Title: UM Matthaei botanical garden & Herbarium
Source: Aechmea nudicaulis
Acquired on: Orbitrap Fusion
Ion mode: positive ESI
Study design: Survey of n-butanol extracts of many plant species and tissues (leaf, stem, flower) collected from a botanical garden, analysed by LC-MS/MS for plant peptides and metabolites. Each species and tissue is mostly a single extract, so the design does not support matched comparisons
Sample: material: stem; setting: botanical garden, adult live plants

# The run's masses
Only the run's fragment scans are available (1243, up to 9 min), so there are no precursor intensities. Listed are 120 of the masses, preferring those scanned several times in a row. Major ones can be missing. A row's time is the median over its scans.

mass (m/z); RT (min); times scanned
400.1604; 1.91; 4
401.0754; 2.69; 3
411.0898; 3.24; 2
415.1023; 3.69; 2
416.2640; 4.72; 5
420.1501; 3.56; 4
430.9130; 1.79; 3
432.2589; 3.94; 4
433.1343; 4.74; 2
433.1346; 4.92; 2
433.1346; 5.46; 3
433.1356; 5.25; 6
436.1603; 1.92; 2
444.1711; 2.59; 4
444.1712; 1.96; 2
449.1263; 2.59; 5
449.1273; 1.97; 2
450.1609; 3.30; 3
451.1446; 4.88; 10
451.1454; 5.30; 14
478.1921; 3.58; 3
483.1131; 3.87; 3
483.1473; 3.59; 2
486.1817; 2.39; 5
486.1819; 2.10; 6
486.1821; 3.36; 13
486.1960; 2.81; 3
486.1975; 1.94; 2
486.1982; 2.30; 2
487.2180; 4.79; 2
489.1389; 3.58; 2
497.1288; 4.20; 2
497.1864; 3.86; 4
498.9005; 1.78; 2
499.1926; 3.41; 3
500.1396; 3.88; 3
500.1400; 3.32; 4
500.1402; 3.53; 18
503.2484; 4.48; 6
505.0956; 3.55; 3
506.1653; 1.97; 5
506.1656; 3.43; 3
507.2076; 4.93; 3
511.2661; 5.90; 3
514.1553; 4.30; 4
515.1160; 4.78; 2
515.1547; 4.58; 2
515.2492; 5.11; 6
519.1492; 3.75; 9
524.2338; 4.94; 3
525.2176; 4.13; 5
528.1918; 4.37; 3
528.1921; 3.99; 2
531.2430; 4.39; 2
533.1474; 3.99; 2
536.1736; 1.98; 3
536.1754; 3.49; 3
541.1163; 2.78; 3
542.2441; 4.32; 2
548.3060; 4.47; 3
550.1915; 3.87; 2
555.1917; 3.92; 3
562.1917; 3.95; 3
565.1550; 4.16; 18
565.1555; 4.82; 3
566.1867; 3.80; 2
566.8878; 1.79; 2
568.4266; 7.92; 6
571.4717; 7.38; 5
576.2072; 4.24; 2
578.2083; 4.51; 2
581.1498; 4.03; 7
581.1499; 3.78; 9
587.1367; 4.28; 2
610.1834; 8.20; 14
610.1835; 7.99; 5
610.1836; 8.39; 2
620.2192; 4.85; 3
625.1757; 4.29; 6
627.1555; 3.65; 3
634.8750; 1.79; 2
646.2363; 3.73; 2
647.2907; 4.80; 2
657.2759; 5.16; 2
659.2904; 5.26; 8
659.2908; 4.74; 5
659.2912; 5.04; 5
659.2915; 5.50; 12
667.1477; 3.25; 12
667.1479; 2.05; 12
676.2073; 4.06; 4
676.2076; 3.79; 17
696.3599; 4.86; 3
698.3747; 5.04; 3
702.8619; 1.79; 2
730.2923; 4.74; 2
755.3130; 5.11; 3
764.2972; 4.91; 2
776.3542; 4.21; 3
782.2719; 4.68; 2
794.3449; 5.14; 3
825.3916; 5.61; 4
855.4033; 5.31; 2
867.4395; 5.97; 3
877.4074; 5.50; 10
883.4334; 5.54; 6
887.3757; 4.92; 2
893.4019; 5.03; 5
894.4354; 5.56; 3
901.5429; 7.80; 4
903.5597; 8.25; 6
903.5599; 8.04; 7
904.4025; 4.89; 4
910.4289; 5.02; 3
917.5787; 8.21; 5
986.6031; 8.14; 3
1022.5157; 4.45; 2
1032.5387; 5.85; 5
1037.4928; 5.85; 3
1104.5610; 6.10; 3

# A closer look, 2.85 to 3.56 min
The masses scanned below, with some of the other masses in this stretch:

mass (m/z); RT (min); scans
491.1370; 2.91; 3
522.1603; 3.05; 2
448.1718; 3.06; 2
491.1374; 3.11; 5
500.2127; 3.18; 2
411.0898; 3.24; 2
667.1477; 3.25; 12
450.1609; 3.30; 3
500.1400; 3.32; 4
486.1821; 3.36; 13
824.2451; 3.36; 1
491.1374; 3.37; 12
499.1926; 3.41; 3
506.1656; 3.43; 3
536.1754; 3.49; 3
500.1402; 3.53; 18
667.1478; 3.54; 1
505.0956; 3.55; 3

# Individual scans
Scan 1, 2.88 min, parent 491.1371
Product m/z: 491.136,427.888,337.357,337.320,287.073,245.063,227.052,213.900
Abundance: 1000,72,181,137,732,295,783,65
C18H28NaO14+; most likely C18H28O14 as [M+Na]+. No structure assigned. (p = 0.97).
Fragment ions:
  m/z 227.052 C8H12NaO6+
  m/z 245.063 C8H14NaO7+
  m/z 287.073 C10H16NaO8+
  m/z 491.136 C18H28NaO14+ (precursor)
Structure candidates for C18H28O14 [M+Na]+, most likely first:
  CC(=O)OCC1OC(OC2(CO)OC(COC(C)=O)C(OC(C)=O)C2O)C(O)C(O)C1O 0.06
  CC(=O)OCC1OC(OC2(COC(C)=O)OC(CO)C(O)C2O)C(O)C(OC(C)=O)C1O 0.04
  CC(=O)OCC1OC(CO)(OC2OC(CO)C(O)C(OC(C)=O)C2O)C(O)C1OC(C)=O 0.03
  something else 0.87

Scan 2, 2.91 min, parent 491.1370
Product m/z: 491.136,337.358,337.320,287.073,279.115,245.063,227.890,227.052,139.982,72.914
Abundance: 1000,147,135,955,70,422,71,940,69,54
C18H28NaO14+; most likely C18H28O14 as [M+Na]+. No structure assigned. (p = 0.97).
Fragment ions:
  m/z 227.052 C8H12NaO6+
  m/z 245.063 C8H14NaO7+
  m/z 287.073 C10H16NaO8+
  m/z 491.136 C18H28NaO14+ (precursor)
Structure candidates for C18H28O14 [M+Na]+, most likely first:
  CC(=O)OCC1OC(OC2(CO)OC(COC(C)=O)C(OC(C)=O)C2O)C(O)C(O)C1O 0.06
  CC(=O)OCC1OC(OC2(COC(C)=O)OC(CO)C(O)C2O)C(O)C(OC(C)=O)C1O 0.04
  CC(=O)OCC1OC(CO)(OC2OC(CO)C(O)C(OC(C)=O)C2O)C(O)C1OC(C)=O 0.03
  something else 0.87

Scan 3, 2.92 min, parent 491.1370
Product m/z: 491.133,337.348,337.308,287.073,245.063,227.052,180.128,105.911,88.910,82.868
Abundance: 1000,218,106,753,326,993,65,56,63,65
Ranked ion formulas (unconfirmed): C18H28NaO14+, score 0.31; C24H27O9S+, score 0.09.

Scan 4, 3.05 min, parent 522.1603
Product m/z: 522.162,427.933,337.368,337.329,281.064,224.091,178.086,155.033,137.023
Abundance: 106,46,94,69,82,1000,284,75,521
C24H28NO12+; most likely C24H27NO12 as [M+H]+. No structure assigned. (p = 0.90).
Fragment ions:
  m/z 137.023 C7H5O3+
  m/z 155.033 C7H7O4+
  m/z 178.086 C10H12NO2+
  m/z 224.091 C11H14NO4+
  m/z 281.064 C13H13O7+
  m/z 522.162 C24H28NO12+ (precursor)

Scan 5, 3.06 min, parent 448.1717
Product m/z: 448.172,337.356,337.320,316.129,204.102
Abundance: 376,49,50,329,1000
Neutral losses: C5H8O4 to 316.129. Ranked ion formulas (unconfirmed): C21H26N3O8+, score 0.51; C19H31NO9P+, score 0.13. Top candidate: [M+H]+ of C21H25N3O8. If C21H26N3O8+: fragment formulas: 316.129 C16H18N3O4+, 204.102 C12H14NO2+.

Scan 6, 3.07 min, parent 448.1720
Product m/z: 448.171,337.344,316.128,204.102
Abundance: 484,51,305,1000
Neutral losses: C5H8O4 to 316.128. Ranked ion formulas (unconfirmed): C21H26N3O8+, score 0.11.

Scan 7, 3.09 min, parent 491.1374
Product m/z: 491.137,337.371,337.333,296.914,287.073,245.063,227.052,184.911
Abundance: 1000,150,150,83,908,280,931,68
C18H28NaO14+; most likely C18H28O14 as [M+Na]+. No structure assigned. (p = 0.97).
Fragment ions:
  m/z 227.052 C8H12NaO6+
  m/z 245.063 C8H14NaO7+
  m/z 287.073 C10H16NaO8+
  m/z 491.137 C18H28NaO14+ (precursor)
Structure candidates for C18H28O14 [M+Na]+, most likely first:
  CC(=O)OCC1OC(OC2(CO)OC(COC(C)=O)C(OC(C)=O)C2O)C(O)C(O)C1O 0.06
  CC(=O)OCC1OC(OC2(COC(C)=O)OC(CO)C(O)C2O)C(O)C(OC(C)=O)C1O 0.04
  CC(=O)OCC1OC(CO)(OC2OC(CO)C(O)C(OC(C)=O)C2O)C(O)C1OC(C)=O 0.03
  something else 0.87

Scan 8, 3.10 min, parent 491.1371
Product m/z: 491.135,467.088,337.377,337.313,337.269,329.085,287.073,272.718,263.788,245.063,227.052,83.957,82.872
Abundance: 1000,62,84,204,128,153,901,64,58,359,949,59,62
C18H28NaO14+; most likely C18H28O14 as [M+Na]+. No structure assigned. (p = 0.95).
Fragment ions:
  m/z 227.052 C8H12NaO6+
  m/z 245.063 C8H14NaO7+
  m/z 287.073 C10H16NaO8+
  m/z 491.135 C18H28NaO14+ (precursor)
Structure candidates for C18H28O14 [M+Na]+, most likely first:
  CC(=O)OCC1OC(OC2(CO)OC(COC(C)=O)C(OC(C)=O)C2O)C(O)C(O)C1O 0.06
  CC(=O)OCC1OC(OC2(COC(C)=O)OC(CO)C(O)C2O)C(O)C(OC(C)=O)C1O 0.04
  CC(=O)OCC1OC(CO)(OC2OC(CO)C(O)C(OC(C)=O)C2O)C(O)C1OC(C)=O 0.03
  something else 0.87

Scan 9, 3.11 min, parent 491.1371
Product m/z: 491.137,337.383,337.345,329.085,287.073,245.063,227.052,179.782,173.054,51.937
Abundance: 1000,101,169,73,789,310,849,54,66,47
C18H28NaO14+; most likely C18H28O14 as [M+Na]+. No structure assigned. (p = 0.97).
Fragment ions:
  m/z 227.052 C8H12NaO6+
  m/z 245.063 C8H14NaO7+
  m/z 287.073 C10H16NaO8+
  m/z 329.085 C12H18NaO9+
  m/z 491.137 C18H28NaO14+ (precursor)
Structure candidates for C18H28O14 [M+Na]+, most likely first:
  CC(=O)OCC1OC(OC2(CO)OC(COC(C)=O)C(OC(C)=O)C2O)C(O)C(O)C1O 0.06
  CC(=O)OCC1OC(OC2(COC(C)=O)OC(CO)C(O)C2O)C(O)C(OC(C)=O)C1O 0.04
  CC(=O)OCC1OC(CO)(OC2OC(CO)C(O)C(OC(C)=O)C2O)C(O)C1OC(C)=O 0.03
  something else 0.87

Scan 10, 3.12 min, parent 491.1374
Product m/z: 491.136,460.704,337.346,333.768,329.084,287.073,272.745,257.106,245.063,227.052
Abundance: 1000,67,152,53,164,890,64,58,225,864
C18H28NaO14+; most likely C18H28O14 as [M+Na]+. No structure assigned. (p = 0.97).
Fragment ions:
  m/z 227.052 C8H12NaO6+
  m/z 245.063 C8H14NaO7+
  m/z 287.073 C10H16NaO8+
  m/z 329.084 C12H18NaO9+
  m/z 491.136 C18H28NaO14+ (precursor)
Structure candidates for C18H28O14 [M+Na]+, most likely first:
  CC(=O)OCC1OC(OC2(CO)OC(COC(C)=O)C(OC(C)=O)C2O)C(O)C(O)C1O 0.06
  CC(=O)OCC1OC(OC2(COC(C)=O)OC(CO)C(O)C2O)C(O)C(OC(C)=O)C1O 0.04
  CC(=O)OCC1OC(CO)(OC2OC(CO)C(O)C(OC(C)=O)C2O)C(O)C1OC(C)=O 0.03
  something else 0.87

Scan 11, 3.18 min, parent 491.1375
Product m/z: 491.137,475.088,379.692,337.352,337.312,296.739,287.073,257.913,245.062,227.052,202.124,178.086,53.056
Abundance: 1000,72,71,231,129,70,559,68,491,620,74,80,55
Ion formula probably C18H28NaO14+. This scan alone may not settle the call. (p = 0.72).
Fragment ions:
  m/z 227.052 C8H12NaO6+
  m/z 245.062 C8H14NaO7+
  m/z 287.073 C10H16NaO8+
  m/z 491.137 C18H28NaO14+ (precursor)

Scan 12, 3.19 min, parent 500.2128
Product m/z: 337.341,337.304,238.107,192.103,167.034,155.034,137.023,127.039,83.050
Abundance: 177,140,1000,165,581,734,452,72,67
C23H34NO11+; most likely C23H33NO11 as [M+H]+. No structure assigned. This scan alone may not settle the call. (p = 0.90).
Fragment ions:
  m/z 83.050 C5H7O+
  m/z 137.023 C7H5O3+
  m/z 155.034 C7H7O4+
  m/z 167.034 C8H7O4+
  m/z 238.107 C12H16NO4+

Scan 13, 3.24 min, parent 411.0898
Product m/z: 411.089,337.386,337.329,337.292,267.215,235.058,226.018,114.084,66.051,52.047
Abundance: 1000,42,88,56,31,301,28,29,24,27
C16H20NaO11+; most likely C16H20O11 as [M+Na]+. No structure assigned. This scan alone may not settle the call. (p = 0.84).
Fragment ions:
  m/z 235.058 C10H12NaO5+
  m/z 411.089 C16H20NaO11+ (precursor)
Structure candidates for C16H20O11 [M+Na]+, most likely first:
  O=C(O)CCC(=O)c1c(O)cc(O)c(C2OC(CO)C(O)C(O)C2O)c1O (in silico) 0.14
  something else 0.86

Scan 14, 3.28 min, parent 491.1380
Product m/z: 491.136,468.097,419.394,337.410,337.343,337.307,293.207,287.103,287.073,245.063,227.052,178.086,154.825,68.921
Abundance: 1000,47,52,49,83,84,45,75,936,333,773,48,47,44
Ion formula probably C18H28NaO14+. This scan alone may not settle the call. (p = 0.69).
Fragment ions:
  m/z 227.052 C8H12NaO6+
  m/z 245.063 C8H14NaO7+
  m/z 287.073 C10H16NaO8+
  m/z 491.136 C18H28NaO14+ (precursor)
Structure candidates for C18H28O14 [M+Na]+, most likely first:
  CC(=O)OCC1OC(OC2(COC(C)=O)OC(CO)C(O)C2O)C(O)C(OC(C)=O)C1O 0.10
  CC(=O)OCC1OC(OC2C(COC(C)=O)OC(O)C(OC(C)=O)C2O)C(O)C(O)C1O 0.10
  CC(=O)OCC1OC(OC2C(COC(C)=O)OC(OC(C)=O)C(O)C2O)C(O)C(O)C1O 0.10
  CC(=O)OC1C(OC2(CO)OC(CO)C(O)C2OC(C)=O)OC(CO)C(O)C1OC(C)=O 0.04
  something else 0.66

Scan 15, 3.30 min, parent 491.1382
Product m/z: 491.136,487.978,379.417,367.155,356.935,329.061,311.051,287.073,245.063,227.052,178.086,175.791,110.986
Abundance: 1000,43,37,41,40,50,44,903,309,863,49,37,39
C18H28NaO14+; most likely C18H28O14 as [M+Na]+. No structure assigned. (p = 0.97).
Fragment ions:
  m/z 227.052 C8H12NaO6+
  m/z 245.063 C8H14NaO7+
  m/z 287.073 C10H16NaO8+
  m/z 491.136 C18H28NaO14+ (precursor)
Structure candidates for C18H28O14 [M+Na]+, most likely first:
  CC(=O)OCC1OC(OC2(CO)OC(COC(C)=O)C(OC(C)=O)C2O)C(O)C(O)C1O 0.06
  CC(=O)OCC1OC(OC2(COC(C)=O)OC(CO)C(O)C2O)C(O)C(OC(C)=O)C1O 0.04
  CC(=O)OCC1OC(CO)(OC2OC(CO)C(O)C(OC(C)=O)C2O)C(O)C1OC(C)=O 0.03
  something else 0.87

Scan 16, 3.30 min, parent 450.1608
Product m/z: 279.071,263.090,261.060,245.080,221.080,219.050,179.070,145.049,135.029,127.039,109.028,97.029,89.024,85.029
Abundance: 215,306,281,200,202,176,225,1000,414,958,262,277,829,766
C18H28NO12+; most likely C18H24O12 as [M+NH4]+. No structure assigned. (p = 0.98).
Fragment ions:
  m/z 85.029 C4H5O2+
  m/z 89.024 C3H5O3+
  m/z 97.029 C5H5O2+
  m/z 109.028 C6H5O2+
  m/z 135.029 C4H7O5+
  m/z 179.070 C10H11O3+
  m/z 219.050 C8H11O7+
  m/z 221.080 C12H13O4+
  m/z 245.080 C14H13O4+
  m/z 261.060 C10H13O8+
  m/z 279.071 C10H15O9+
Structure candidates for C18H24O12 [M+NH4]+, most likely first:
  O=C(O)CC(O)C(=O)OCC1OC(OCCc2ccc(O)c(O)c2)C(O)C(O)C1O (in silico) 0.12
  something else 0.88

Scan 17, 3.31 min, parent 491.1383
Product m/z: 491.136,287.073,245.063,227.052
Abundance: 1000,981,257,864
C18H28NaO14+; most likely C18H28O14 as [M+Na]+. No structure assigned. (p = 0.99).
Fragment ions:
  m/z 227.052 C8H12NaO6+
  m/z 245.063 C8H14NaO7+
  m/z 287.073 C10H16NaO8+
  m/z 491.136 C18H28NaO14+ (precursor)
Structure candidates for C18H28O14 [M+Na]+, most likely first:
  CC(=O)OCC1OC(OC2(CO)OC(COC(C)=O)C(OC(C)=O)C2O)C(O)C(O)C1O 0.06
  CC(=O)OCC1OC(OC2(COC(C)=O)OC(CO)C(O)C2O)C(O)C(OC(C)=O)C1O 0.04
  CC(=O)OCC1OC(CO)(OC2OC(CO)C(O)C(OC(C)=O)C2O)C(O)C1OC(C)=O 0.03
  something else 0.87

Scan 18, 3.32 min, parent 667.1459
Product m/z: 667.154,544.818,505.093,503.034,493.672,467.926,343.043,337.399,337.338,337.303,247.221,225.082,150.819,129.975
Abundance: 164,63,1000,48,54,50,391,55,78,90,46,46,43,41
Ion formula probably C27H32NaO18+. This scan alone may not settle the call. (p = 0.84).
Fragment ions:
  m/z 343.043 C15H12NaO8+
  m/z 505.093 C21H22NaO13+
  m/z 667.154 C27H32NaO18+ (precursor)

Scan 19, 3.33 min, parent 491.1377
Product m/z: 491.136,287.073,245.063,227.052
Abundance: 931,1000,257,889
C18H28NaO14+; most likely C18H28O14 as [M+Na]+. No structure assigned. (p = 0.99).
Fragment ions:
  m/z 227.052 C8H12NaO6+
  m/z 245.063 C8H14NaO7+
  m/z 287.073 C10H16NaO8+
  m/z 491.136 C18H28NaO14+ (precursor)
Structure candidates for C18H28O14 [M+Na]+, most likely first:
  CC(=O)OCC1OC(OC2(CO)OC(COC(C)=O)C(OC(C)=O)C2O)C(O)C(O)C1O 0.06
  CC(=O)OCC1OC(OC2(COC(C)=O)OC(CO)C(O)C2O)C(O)C(OC(C)=O)C1O 0.04
  CC(=O)OCC1OC(CO)(OC2OC(CO)C(O)C(OC(C)=O)C2O)C(O)C1OC(C)=O 0.03
  something else 0.87

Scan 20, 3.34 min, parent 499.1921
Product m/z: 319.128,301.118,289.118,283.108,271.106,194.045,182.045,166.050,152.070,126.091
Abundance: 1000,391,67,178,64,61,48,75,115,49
C22H31N2O11+; most likely C22H30N2O11 as [M+H]+. No structure assigned. (p = 0.86).
Fragment ions:
  m/z 126.091 C7H12NO+
  m/z 152.070 C8H10NO2+
  m/z 166.050 C8H8NO3+
  m/z 182.045 C8H8NO4+
  m/z 194.045 C9H8NO4+
  m/z 271.106 C15H15N2O3+
  m/z 289.118 C15H17N2O4+
  m/z 301.118 C16H17N2O4+
  m/z 319.128 C16H19N2O5+

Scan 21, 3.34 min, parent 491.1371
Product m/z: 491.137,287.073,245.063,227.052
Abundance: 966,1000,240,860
C18H28NaO14+; most likely C18H28O14 as [M+Na]+. No structure assigned. (p = 0.99).
Fragment ions:
  m/z 227.052 C8H12NaO6+
  m/z 245.063 C8H14NaO7+
  m/z 287.073 C10H16NaO8+
  m/z 491.137 C18H28NaO14+ (precursor)
Structure candidates for C18H28O14 [M+Na]+, most likely first:
  CC(=O)OCC1OC(OC2(CO)OC(COC(C)=O)C(OC(C)=O)C2O)C(O)C(O)C1O 0.06
  CC(=O)OCC1OC(OC2(COC(C)=O)OC(CO)C(O)C2O)C(O)C(OC(C)=O)C1O 0.04
  CC(=O)OCC1OC(CO)(OC2OC(CO)C(O)C(OC(C)=O)C2O)C(O)C1OC(C)=O 0.03
  something else 0.87

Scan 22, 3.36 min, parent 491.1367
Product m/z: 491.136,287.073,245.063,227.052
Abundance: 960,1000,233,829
C18H28NaO14+; most likely C18H28O14 as [M+Na]+. No structure assigned. (p = 0.99).
Fragment ions:
  m/z 227.052 C8H12NaO6+
  m/z 245.063 C8H14NaO7+
  m/z 287.073 C10H16NaO8+
  m/z 491.136 C18H28NaO14+ (precursor)
Structure candidates for C18H28O14 [M+Na]+, most likely first:
  CC(=O)OCC1OC(OC2(CO)OC(COC(C)=O)C(OC(C)=O)C2O)C(O)C(O)C1O 0.06
  CC(=O)OCC1OC(OC2(COC(C)=O)OC(CO)C(O)C2O)C(O)C(OC(C)=O)C1O 0.04
  CC(=O)OCC1OC(CO)(OC2OC(CO)C(O)C(OC(C)=O)C2O)C(O)C1OC(C)=O 0.03
  something else 0.87

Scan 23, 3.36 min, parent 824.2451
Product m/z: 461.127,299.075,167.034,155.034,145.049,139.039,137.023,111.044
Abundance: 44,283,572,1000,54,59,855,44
C33H46NO23+; most likely C33H42O23 as [M+NH4]+. No structure assigned. (p = 0.84).
Fragment ions:
  m/z 111.044 C6H7O2+
  m/z 137.023 C7H5O3+
  m/z 139.039 C7H7O3+
  m/z 155.034 C7H7O4+
  m/z 167.034 C8H7O4+
  m/z 299.075 C13H15O8+
  m/z 461.127 C19H25O13+

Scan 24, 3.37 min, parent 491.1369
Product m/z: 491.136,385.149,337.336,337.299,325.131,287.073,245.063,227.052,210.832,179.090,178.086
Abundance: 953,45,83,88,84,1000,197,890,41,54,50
Ion formula probably C18H28NaO14+. This scan alone may not settle the call. (p = 0.77).
Fragment ions:
  m/z 227.052 C8H12NaO6+
  m/z 245.063 C8H14NaO7+
  m/z 287.073 C10H16NaO8+
  m/z 491.136 C18H28NaO14+ (precursor)
Structure candidates for C18H28O14 [M+Na]+, most likely first:
  CC(=O)OCC1OC(OC2(COC(C)=O)OC(CO)C(O)C2O)C(O)C(OC(C)=O)C1O 0.12
  CC(=O)OCC1OC(OC2C(COC(C)=O)OC(O)C(OC(C)=O)C2O)C(O)C(O)C1O 0.11
  CC(=O)OCC1OC(OC2C(COC(C)=O)OC(OC(C)=O)C(O)C2O)C(O)C(O)C1O 0.11
  CC(=O)OC1C(OC2(CO)OC(CO)C(O)C2OC(C)=O)OC(CO)C(O)C1OC(C)=O 0.05
  something else 0.61

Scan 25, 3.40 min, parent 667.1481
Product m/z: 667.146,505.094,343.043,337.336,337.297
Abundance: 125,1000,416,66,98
C27H32NaO18+; most likely C27H32O18 as [M+Na]+. No structure assigned. This scan alone may not settle the call. (p = 0.92).
Fragment ions:
  m/z 343.043 C15H12NaO8+
  m/z 505.094 C21H22NaO13+
  m/z 667.146 C27H32NaO18+ (precursor)

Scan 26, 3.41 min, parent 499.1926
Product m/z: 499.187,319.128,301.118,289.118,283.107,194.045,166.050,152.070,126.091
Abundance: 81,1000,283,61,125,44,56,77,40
C22H31N2O11+; most likely C22H30N2O11 as [M+H]+. No structure assigned. (p = 0.86).
Fragment ions:
  m/z 126.091 C7H12NO+
  m/z 152.070 C8H10NO2+
  m/z 166.050 C8H8NO3+
  m/z 194.045 C9H8NO4+
  m/z 289.118 C15H17N2O4+
  m/z 301.118 C16H17N2O4+
  m/z 319.128 C16H19N2O5+
  m/z 499.187 C22H31N2O11+ (precursor)

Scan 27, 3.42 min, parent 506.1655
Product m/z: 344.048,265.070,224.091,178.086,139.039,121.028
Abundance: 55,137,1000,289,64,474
Ion formula probably C24H28NO11+. This ion alone may not settle the call. (p = 0.61).
Fragment ions:
  m/z 121.028 C7H5O2+
  m/z 139.039 C7H7O3+
  m/z 178.086 C10H12NO2+
  m/z 224.091 C11H14NO4+
  m/z 265.070 C13H13O6+

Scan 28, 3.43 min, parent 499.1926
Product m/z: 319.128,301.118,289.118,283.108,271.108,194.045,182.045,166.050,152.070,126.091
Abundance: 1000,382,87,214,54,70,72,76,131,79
C22H31N2O11+; most likely C22H30N2O11 as [M+H]+. No structure assigned. (p = 0.86).
Fragment ions:
  m/z 126.091 C7H12NO+
  m/z 152.070 C8H10NO2+
  m/z 166.050 C8H8NO3+
  m/z 182.045 C8H8NO4+
  m/z 194.045 C9H8NO4+
  m/z 271.108 C15H15N2O3+
  m/z 289.118 C15H17N2O4+
  m/z 301.118 C16H17N2O4+
  m/z 319.128 C16H19N2O5+

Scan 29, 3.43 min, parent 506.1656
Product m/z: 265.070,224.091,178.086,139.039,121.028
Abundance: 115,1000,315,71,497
Ion formula probably C24H28NO11+. This ion alone may not settle the call. (p = 0.61).
Fragment ions:
  m/z 121.028 C7H5O2+
  m/z 139.039 C7H7O3+
  m/z 178.086 C10H12NO2+
  m/z 224.091 C11H14NO4+
  m/z 265.070 C13H13O6+

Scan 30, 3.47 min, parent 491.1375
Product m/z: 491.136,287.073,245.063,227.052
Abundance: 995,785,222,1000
C18H28NaO14+; most likely C18H28O14 as [M+Na]+. No structure assigned. (p = 0.99).
Fragment ions:
  m/z 227.052 C8H12NaO6+
  m/z 245.063 C8H14NaO7+
  m/z 287.073 C10H16NaO8+
  m/z 491.136 C18H28NaO14+ (precursor)
Structure candidates for C18H28O14 [M+Na]+, most likely first:
  CC(=O)OCC1OC(OC2(CO)OC(COC(C)=O)C(OC(C)=O)C2O)C(O)C(O)C1O 0.06
  CC(=O)OCC1OC(OC2(COC(C)=O)OC(CO)C(O)C2O)C(O)C(OC(C)=O)C1O 0.04
  CC(=O)OCC1OC(CO)(OC2OC(CO)C(O)C(OC(C)=O)C2O)C(O)C1OC(C)=O 0.03
  something else 0.87

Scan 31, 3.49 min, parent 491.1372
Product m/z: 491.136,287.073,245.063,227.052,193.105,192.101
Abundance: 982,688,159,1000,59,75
C18H28NaO14+; most likely C18H28O14 as [M+Na]+. No structure assigned. (p = 0.98).
Fragment ions:
  m/z 227.052 C8H12NaO6+
  m/z 245.063 C8H14NaO7+
  m/z 287.073 C10H16NaO8+
  m/z 491.136 C18H28NaO14+ (precursor)
Structure candidates for C18H28O14 [M+Na]+, most likely first:
  CC(=O)OCC1OC(OC2(CO)OC(COC(C)=O)C(OC(C)=O)C2O)C(O)C(O)C1O 0.06
  CC(=O)OCC1OC(OC2(COC(C)=O)OC(CO)C(O)C2O)C(O)C(OC(C)=O)C1O 0.04
  CC(=O)OCC1OC(CO)(OC2OC(CO)C(O)C(OC(C)=O)C2O)C(O)C1OC(C)=O 0.03
  something else 0.87

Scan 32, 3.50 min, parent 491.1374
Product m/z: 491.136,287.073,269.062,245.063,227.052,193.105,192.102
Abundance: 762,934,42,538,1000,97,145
C18H28NaO14+; most likely C18H28O14 as [M+Na]+. No structure assigned. (p = 0.98).
Fragment ions:
  m/z 227.052 C8H12NaO6+
  m/z 245.063 C8H14NaO7+
  m/z 269.062 C10H14NaO7+
  m/z 287.073 C10H16NaO8+
  m/z 491.136 C18H28NaO14+ (precursor)
Structure candidates for C18H28O14 [M+Na]+, most likely first:
  CC(=O)OCC1OC(OC2(CO)OC(COC(C)=O)C(OC(C)=O)C2O)C(O)C(O)C1O 0.06
  CC(=O)OCC1OC(OC2(COC(C)=O)OC(CO)C(O)C2O)C(O)C(OC(C)=O)C1O 0.04
  CC(=O)OCC1OC(CO)(OC2OC(CO)C(O)C(OC(C)=O)C2O)C(O)C1OC(C)=O 0.03
  something else 0.87

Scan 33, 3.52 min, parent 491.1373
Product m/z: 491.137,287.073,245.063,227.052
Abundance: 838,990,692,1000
C18H28NaO14+; most likely C18H28O14 as [M+Na]+. No structure assigned. (p = 0.99).
Fragment ions:
  m/z 227.052 C8H12NaO6+
  m/z 245.063 C8H14NaO7+
  m/z 287.073 C10H16NaO8+
  m/z 491.137 C18H28NaO14+ (precursor)
Structure candidates for C18H28O14 [M+Na]+, most likely first:
  CC(=O)OCC1OC(OC2(CO)OC(COC(C)=O)C(OC(C)=O)C2O)C(O)C(O)C1O 0.06
  CC(=O)OCC1OC(OC2(COC(C)=O)OC(CO)C(O)C2O)C(O)C(OC(C)=O)C1O 0.04
  CC(=O)OCC1OC(CO)(OC2OC(CO)C(O)C(OC(C)=O)C2O)C(O)C1OC(C)=O 0.03
  something else 0.87

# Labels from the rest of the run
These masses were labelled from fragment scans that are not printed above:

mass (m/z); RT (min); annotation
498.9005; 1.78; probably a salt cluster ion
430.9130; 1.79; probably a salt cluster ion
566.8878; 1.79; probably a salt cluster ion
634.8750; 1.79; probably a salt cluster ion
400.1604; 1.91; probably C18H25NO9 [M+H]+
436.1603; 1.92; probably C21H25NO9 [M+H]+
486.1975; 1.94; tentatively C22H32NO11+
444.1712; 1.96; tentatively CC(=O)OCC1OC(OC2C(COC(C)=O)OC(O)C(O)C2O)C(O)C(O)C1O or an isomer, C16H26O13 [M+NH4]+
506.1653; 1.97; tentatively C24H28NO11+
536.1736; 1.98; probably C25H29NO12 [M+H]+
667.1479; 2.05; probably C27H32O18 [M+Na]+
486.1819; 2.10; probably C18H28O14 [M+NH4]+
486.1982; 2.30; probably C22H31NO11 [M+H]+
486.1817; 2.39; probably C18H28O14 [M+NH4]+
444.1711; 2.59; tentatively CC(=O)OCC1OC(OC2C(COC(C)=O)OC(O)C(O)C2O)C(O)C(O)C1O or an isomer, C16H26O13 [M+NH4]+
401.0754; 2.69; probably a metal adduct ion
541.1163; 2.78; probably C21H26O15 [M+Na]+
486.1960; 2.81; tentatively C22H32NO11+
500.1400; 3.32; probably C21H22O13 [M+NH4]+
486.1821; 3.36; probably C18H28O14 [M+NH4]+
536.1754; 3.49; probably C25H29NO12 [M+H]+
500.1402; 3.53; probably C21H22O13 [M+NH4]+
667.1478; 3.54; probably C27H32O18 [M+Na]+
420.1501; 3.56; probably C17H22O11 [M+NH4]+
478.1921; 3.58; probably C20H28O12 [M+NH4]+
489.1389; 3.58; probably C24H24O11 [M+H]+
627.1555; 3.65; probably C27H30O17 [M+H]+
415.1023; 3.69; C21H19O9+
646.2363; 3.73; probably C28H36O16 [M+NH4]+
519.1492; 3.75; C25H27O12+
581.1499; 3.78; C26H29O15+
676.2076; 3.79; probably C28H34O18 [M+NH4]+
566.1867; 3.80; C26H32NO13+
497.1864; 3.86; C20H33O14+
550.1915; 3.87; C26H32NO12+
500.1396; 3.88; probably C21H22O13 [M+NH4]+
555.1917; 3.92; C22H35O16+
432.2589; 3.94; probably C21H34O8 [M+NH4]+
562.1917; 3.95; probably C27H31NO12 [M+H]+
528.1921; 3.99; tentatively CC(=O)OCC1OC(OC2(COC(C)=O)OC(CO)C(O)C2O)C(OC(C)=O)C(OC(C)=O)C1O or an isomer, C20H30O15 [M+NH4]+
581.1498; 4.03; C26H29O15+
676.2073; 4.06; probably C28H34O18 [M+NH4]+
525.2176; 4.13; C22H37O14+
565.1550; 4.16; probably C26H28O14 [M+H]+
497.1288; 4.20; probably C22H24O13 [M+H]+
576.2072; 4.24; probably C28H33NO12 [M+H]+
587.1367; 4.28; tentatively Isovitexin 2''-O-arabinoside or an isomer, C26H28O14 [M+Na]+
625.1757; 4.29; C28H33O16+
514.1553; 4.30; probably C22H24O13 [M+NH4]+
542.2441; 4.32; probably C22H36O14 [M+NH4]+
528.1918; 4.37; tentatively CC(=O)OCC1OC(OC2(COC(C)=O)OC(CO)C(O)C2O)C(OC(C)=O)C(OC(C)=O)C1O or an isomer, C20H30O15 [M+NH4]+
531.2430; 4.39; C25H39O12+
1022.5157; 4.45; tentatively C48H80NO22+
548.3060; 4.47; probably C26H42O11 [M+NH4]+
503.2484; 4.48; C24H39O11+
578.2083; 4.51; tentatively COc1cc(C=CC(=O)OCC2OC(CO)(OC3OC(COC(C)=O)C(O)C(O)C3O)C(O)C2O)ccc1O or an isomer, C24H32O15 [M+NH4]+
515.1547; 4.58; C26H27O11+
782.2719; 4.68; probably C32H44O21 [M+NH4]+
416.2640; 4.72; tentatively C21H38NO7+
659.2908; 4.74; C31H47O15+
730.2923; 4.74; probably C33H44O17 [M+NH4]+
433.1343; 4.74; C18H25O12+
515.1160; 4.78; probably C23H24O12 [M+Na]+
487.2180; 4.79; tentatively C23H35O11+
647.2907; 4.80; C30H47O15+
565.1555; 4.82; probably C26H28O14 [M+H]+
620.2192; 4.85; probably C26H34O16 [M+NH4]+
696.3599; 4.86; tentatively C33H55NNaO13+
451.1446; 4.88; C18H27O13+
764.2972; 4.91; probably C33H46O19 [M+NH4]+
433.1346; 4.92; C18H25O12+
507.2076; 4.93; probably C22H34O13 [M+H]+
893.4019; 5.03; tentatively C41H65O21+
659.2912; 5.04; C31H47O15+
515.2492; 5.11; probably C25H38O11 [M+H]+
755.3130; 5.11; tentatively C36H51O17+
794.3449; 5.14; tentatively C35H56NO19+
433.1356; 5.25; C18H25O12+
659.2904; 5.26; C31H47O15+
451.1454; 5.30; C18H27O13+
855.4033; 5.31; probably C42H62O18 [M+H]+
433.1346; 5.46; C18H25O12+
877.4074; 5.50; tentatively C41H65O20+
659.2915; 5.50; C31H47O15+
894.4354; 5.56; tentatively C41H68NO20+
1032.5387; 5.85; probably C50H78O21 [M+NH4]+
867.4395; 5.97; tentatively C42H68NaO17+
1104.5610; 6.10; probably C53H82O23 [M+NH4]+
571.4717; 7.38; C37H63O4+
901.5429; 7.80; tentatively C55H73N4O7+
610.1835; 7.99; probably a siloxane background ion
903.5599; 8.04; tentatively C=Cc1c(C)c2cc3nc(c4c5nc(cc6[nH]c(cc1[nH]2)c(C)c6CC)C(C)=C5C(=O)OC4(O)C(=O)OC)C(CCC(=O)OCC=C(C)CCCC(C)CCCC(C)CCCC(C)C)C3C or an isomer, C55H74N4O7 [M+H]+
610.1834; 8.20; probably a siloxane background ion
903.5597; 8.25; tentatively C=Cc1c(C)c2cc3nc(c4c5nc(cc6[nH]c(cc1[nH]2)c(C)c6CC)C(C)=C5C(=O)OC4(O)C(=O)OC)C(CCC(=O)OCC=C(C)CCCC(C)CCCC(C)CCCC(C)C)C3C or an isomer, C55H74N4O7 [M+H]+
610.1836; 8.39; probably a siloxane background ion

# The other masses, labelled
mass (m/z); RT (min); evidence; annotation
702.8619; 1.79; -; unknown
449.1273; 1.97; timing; probably [M+Na]+ of the molecule that gives 444.1712 (C16H26O13)
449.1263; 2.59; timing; probably [M+Na]+ of the molecule that gives 444.1711 (C16H26O13)
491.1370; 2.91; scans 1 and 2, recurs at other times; probably C18H28O14 [M+Na]+ (perhaps background, or a peak's tail)
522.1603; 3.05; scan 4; probably C24H27NO12 [M+H]+
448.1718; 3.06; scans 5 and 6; unknown
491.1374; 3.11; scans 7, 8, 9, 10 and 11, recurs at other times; probably C18H28O14 [M+Na]+ (perhaps background, or a peak's tail)
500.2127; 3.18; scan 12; probably C23H33NO11 [M+H]+
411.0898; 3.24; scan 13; probably C16H20O11 [M+Na]+
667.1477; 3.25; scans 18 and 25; probably C27H32O18 [M+Na]+
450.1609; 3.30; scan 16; probably C18H24O12 [M+NH4]+
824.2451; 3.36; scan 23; probably C33H42O23 [M+NH4]+
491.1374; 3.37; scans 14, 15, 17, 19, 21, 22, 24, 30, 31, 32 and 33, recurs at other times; probably C18H28O14 [M+Na]+ (perhaps background, or a peak's tail)
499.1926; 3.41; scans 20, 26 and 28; probably C22H30N2O11 [M+H]+
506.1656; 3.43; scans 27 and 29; tentatively C24H28NO11+
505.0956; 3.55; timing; probably [M+Na]+ of the molecule that gives 500.1402 (C21H22O13)
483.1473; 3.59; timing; probably [M+Na]+ of the molecule that gives 478.1921 (C20H28O12)
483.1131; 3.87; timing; probably [M+H]+ of the molecule that gives 500.1396 (C21H22O13)
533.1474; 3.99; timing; probably [M+Na]+ of the molecule that gives 528.1921 (C20H30O15)
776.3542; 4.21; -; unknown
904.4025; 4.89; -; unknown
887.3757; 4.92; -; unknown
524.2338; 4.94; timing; probably [M+NH4]+ of the molecule that gives 507.2076 (C22H34O13)
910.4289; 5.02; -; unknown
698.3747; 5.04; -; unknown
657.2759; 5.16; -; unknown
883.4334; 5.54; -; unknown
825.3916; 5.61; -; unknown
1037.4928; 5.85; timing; probably [M+Na]+ of the molecule that gives 1032.5387 (C50H78O21)
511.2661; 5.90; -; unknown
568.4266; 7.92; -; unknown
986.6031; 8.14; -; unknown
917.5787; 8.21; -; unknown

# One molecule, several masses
- At 1.96 min, 2 masses probably come from one molecule, tentatively CC(=O)OCC1OC(OC2C(COC(C)=O)OC(O)C(O)C2O)C(O)C(O)C1O or an isomer (C16H26O13): 444.1712 [M+NH4]+ and 449.1273 [M+Na]+.
- At 2.59 min, 2 masses probably come from one molecule, tentatively CC(=O)OCC1OC(OC2C(COC(C)=O)OC(O)C(O)C2O)C(O)C(O)C1O or an isomer (C16H26O13): 444.1711 [M+NH4]+ and 449.1263 [M+Na]+.
- At 3.53 min, 2 masses probably come from one molecule, C21H22O13: 500.1402 [M+NH4]+ and 505.0956 [M+Na]+.
- At 3.58 min, 2 masses probably come from one molecule, C20H28O12: 478.1921 [M+NH4]+ and 483.1473 [M+Na]+.
- At 3.88 min, 2 masses probably come from one molecule, C21H22O13: 500.1396 [M+NH4]+ and 483.1131 [M+H]+.
- At 3.99 min, 2 masses probably come from one molecule, tentatively CC(=O)OCC1OC(OC2(COC(C)=O)OC(CO)C(O)C2O)C(OC(C)=O)C(OC(C)=O)C1O or an isomer (C20H30O15): 528.1921 [M+NH4]+ and 533.1474 [M+Na]+.
- At 4.93 min, 2 masses probably come from one molecule, C22H34O13: 507.2076 [M+H]+ and 524.2338 [M+NH4]+.
- At 5.85 min, 2 masses probably come from one molecule, C50H78O21: 1032.5387 [M+NH4]+ and 1037.4928 [M+Na]+.